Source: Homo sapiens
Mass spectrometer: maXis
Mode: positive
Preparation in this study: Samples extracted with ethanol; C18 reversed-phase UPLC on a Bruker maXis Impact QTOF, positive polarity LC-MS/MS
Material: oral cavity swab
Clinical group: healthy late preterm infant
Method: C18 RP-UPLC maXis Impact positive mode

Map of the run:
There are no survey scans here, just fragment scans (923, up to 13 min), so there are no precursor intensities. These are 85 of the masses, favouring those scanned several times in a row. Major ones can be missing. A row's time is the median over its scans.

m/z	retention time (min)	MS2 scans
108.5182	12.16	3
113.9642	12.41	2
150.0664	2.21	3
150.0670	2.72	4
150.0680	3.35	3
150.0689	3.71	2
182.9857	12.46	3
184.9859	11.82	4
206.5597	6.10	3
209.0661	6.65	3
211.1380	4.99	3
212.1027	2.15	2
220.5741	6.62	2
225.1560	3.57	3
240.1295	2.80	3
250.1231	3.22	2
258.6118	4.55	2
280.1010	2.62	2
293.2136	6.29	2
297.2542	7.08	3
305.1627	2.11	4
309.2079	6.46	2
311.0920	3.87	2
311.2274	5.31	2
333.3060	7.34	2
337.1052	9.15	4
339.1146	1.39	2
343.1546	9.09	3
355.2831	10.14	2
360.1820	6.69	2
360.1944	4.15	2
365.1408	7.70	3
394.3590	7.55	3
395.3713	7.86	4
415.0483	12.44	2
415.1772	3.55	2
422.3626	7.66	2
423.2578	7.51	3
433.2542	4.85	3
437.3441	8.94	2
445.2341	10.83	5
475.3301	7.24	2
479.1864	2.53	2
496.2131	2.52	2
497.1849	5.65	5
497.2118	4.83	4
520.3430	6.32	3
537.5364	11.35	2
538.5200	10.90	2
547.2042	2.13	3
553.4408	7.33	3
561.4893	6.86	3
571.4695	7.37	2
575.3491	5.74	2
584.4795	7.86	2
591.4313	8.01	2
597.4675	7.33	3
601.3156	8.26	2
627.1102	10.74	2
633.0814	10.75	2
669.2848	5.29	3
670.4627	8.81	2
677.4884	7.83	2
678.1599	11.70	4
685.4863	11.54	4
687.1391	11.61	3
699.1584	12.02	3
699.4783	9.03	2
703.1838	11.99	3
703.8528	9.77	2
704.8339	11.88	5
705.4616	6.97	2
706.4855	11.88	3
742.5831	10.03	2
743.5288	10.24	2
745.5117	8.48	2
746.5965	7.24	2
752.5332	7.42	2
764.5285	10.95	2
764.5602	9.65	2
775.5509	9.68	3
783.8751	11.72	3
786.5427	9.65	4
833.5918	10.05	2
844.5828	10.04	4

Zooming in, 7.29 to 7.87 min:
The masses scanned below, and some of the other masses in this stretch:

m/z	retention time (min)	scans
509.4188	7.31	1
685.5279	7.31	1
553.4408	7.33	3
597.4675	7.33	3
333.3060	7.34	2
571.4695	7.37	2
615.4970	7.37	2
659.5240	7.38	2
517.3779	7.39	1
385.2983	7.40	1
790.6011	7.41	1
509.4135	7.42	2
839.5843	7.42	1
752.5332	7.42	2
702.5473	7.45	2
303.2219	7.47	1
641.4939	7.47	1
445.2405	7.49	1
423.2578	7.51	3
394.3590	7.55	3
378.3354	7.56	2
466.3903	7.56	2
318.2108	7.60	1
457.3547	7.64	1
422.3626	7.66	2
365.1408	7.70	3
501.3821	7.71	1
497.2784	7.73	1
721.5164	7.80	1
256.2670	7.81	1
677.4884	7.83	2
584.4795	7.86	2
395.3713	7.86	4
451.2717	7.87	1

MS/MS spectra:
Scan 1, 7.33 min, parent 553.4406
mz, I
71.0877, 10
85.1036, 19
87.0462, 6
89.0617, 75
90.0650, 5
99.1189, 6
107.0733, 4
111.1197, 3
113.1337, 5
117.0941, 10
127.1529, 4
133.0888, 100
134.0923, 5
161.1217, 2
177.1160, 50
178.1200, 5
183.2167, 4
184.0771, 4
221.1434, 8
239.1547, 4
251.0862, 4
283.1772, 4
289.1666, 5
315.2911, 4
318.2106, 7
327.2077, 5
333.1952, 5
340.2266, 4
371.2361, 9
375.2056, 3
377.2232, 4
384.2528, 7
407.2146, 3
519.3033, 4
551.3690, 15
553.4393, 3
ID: Composition C28H61N2O8+; not identified further. This ion alone may not settle the call.
Peak formulas, by exact mass:
99.1189 C7H15+
113.1337 C8H17+
239.1547 C16H19N2+
289.1666 C14H25O6+
371.2361 C15H35N2O8+
553.4393 C28H61N2O8+ precursor

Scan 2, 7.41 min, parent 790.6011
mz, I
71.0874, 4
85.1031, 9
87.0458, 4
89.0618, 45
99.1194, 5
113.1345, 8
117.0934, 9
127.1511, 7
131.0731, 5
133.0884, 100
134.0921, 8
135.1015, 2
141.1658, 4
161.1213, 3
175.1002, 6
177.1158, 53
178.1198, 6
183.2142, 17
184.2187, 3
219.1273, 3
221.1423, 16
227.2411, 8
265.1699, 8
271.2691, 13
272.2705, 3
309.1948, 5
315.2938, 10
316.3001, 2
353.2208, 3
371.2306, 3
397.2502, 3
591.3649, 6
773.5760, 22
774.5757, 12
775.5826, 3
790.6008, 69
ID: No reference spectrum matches. No formula scored well. Neutral losses: NH3 to 773.5760. Small ions: 113.1345 C8H17+, 85.1031 C6H13+.

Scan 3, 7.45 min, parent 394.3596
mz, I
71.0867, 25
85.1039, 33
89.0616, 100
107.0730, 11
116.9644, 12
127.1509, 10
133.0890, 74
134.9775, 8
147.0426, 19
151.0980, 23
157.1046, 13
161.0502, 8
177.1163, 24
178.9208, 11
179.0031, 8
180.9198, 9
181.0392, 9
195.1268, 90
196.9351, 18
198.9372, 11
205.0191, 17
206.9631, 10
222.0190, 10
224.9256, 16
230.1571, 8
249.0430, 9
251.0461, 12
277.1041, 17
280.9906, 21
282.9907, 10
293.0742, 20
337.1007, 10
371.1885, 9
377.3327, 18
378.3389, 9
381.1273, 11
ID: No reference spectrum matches. No formula scored well. Neutral losses: NH3 to 377.3327. Small ions: 89.0616 C4H9O2+, 71.0867 C5H11+. Commonly read as 89.0616 (polyethylene glycol unit), though other structures fit.

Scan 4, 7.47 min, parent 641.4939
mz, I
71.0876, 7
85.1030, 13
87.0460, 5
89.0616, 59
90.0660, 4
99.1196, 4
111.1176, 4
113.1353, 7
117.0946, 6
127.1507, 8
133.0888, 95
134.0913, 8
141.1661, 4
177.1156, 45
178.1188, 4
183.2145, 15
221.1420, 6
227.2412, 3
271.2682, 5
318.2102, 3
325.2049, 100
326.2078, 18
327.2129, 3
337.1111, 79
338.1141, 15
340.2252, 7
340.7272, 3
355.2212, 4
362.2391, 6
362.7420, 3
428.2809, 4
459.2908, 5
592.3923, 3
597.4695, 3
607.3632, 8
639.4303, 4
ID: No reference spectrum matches. No formula scored well. Small ions: 89.0616 C4H9O2+, 87.0460 C4H7O2+, 85.1030 C6H13+, 71.0876 C5H11+. Commonly read as 89.0616 (polyethylene glycol unit), though other structures fit.

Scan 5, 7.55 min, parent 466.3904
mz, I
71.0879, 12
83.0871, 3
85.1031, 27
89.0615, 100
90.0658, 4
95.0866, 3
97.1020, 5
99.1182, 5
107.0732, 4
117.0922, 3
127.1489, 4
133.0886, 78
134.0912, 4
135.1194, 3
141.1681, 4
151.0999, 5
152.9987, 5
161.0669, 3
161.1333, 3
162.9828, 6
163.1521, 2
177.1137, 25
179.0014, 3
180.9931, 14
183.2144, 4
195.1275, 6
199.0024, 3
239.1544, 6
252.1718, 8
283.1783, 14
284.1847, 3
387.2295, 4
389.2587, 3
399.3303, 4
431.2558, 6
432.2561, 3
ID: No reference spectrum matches. No formula scored well. Small ions: 89.0615 C4H9O2+, 85.1031 C6H13+. Commonly read as 89.0615 (polyethylene glycol unit), though other structures fit.

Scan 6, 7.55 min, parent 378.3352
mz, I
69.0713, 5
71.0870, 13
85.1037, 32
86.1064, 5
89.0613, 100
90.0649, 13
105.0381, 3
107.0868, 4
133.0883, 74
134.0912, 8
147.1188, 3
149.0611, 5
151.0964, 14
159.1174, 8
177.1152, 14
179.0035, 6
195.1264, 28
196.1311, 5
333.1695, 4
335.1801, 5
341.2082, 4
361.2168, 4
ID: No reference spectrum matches. No formula scored well. Small ions: 89.0613 C4H9O2+, 71.0870 C5H11+, 69.0713 C5H9+. Commonly read as 89.0613 (polyethylene glycol unit), though other structures fit.

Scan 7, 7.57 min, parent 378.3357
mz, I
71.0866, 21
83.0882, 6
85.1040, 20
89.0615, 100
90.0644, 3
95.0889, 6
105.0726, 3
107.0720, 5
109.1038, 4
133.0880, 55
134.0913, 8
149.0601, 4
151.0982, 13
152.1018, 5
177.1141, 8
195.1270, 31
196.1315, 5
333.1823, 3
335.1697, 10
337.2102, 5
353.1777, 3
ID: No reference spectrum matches. No formula scored well. Small ions: 89.0615 C4H9O2+, 71.0866 C5H11+. Commonly read as 89.0615 (polyethylene glycol unit), though other structures fit.

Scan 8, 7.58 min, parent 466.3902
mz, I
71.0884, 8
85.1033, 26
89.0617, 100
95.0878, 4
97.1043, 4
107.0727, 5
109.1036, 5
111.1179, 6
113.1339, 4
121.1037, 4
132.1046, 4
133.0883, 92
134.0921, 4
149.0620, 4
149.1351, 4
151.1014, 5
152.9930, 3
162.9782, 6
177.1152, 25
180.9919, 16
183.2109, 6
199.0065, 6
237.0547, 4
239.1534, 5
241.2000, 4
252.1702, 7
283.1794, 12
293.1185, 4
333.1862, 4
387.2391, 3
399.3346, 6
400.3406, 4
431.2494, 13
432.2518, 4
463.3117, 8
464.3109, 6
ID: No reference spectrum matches. No formula scored well. Small ions: 111.1179 C8H15+, 89.0617 C4H9O2+. Commonly read as 89.0617 (polyethylene glycol unit), though other structures fit.

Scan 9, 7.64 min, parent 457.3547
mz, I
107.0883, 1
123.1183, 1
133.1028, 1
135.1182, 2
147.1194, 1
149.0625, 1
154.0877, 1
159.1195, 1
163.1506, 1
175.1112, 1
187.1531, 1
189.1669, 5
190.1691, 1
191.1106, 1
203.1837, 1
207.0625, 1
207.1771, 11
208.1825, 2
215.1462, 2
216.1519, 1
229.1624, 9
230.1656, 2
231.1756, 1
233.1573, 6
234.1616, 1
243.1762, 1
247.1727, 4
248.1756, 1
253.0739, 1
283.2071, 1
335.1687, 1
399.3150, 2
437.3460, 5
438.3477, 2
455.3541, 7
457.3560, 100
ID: Ion formula probably C24H50NaO6+. This ion alone may not settle the call.

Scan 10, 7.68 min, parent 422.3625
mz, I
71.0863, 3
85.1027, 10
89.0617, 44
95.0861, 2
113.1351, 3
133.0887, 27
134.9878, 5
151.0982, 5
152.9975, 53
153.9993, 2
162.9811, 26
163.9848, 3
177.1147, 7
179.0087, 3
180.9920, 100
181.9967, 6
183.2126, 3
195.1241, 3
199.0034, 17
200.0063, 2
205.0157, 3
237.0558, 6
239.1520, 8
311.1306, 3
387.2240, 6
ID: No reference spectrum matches. No formula scored well. Small ions: 89.0617 C4H9O2+, 85.1027 C6H13+. Commonly read as 89.0617 (polyethylene glycol unit), though other structures fit.

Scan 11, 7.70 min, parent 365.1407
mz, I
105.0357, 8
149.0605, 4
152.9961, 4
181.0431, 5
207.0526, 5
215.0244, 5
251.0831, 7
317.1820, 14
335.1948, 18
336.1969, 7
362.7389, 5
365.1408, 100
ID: Ion formula probably C20H22NaO5+. This scan alone may not settle the call.

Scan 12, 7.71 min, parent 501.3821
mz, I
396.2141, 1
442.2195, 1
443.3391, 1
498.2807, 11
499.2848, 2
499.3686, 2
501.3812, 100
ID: Ion formula probably C26H54NaO7+. This ion alone may not settle the call.

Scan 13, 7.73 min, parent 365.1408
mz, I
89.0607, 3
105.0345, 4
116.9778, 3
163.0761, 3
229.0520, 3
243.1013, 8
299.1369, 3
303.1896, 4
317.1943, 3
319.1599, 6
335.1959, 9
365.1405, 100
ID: Ion formula probably C20H22NaO5+. This scan alone may not settle the call.

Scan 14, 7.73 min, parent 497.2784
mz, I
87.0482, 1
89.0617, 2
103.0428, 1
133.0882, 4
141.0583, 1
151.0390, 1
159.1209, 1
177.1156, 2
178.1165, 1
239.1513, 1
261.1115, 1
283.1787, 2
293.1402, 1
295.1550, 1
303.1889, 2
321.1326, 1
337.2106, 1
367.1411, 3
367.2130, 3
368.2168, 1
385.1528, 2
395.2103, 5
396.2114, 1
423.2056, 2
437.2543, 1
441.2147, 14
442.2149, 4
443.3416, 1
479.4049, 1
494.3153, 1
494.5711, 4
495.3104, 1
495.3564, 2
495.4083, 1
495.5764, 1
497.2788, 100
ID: Ion formula probably C24H42NaO9+. This scan alone may not settle the call.
Peak formulas, by exact mass:
89.0617 C4H9O2+
151.0390 C8H7O3+
239.1513 C10H23O6+
283.1787 C12H27O7+
321.1326 C15H22NaO6+
367.1411 C16H24NaO8+
395.2103 C21H31O7+
441.2147 C20H34NaO9+ (loss of C4H8)
497.2788 C24H42NaO9+ precursor

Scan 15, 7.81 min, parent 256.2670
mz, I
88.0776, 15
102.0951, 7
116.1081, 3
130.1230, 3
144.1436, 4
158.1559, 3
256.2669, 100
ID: Ion formula probably C16H34NO+. This scan alone may not settle the call.
Structure candidates for C16H33NO [M+H]+, most likely first:
Palmitamide, CCCCCCCCCCCCCCCC(N)=O 22%
other 78%
Peak formulas, by exact mass:
88.0776 C4H10NO+
116.1081 C6H14NO+
130.1230 C7H16NO+
158.1559 C9H20NO+ (loss of C7H14)
256.2669 C16H34NO+ precursor

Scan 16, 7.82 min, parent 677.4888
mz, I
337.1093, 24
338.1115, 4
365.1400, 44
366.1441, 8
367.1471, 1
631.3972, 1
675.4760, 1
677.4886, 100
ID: Ion formula probably C34H70NaO11+. This ion alone may not settle the call.

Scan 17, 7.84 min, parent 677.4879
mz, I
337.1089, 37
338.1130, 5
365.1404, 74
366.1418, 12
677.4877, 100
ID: Ion formula probably C34H70NaO11+. This ion alone may not settle the call.

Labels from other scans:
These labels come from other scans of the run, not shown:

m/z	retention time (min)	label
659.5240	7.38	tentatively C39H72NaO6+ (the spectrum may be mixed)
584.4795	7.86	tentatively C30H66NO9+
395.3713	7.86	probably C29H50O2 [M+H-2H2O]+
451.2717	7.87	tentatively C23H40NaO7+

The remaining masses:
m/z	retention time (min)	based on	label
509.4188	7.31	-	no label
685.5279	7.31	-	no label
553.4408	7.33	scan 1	probably C28H61N2O8+
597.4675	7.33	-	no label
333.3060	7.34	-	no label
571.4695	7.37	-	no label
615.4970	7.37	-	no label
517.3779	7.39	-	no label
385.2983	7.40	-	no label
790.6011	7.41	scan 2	no label
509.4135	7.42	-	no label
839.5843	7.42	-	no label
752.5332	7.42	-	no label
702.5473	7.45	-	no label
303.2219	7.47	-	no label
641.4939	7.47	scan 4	no label
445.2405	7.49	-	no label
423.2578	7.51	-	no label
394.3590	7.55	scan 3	no label
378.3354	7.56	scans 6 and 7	no label
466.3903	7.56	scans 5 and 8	no label
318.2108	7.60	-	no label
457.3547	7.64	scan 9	tentatively C24H50NaO6+
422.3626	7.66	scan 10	no label
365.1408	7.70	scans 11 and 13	tentatively C20H22NaO5+
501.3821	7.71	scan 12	tentatively C26H54NaO7+
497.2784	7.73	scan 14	tentatively C24H42NaO9+
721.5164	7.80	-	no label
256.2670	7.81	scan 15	tentatively C16H34NO+
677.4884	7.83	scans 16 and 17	tentatively C34H70NaO11+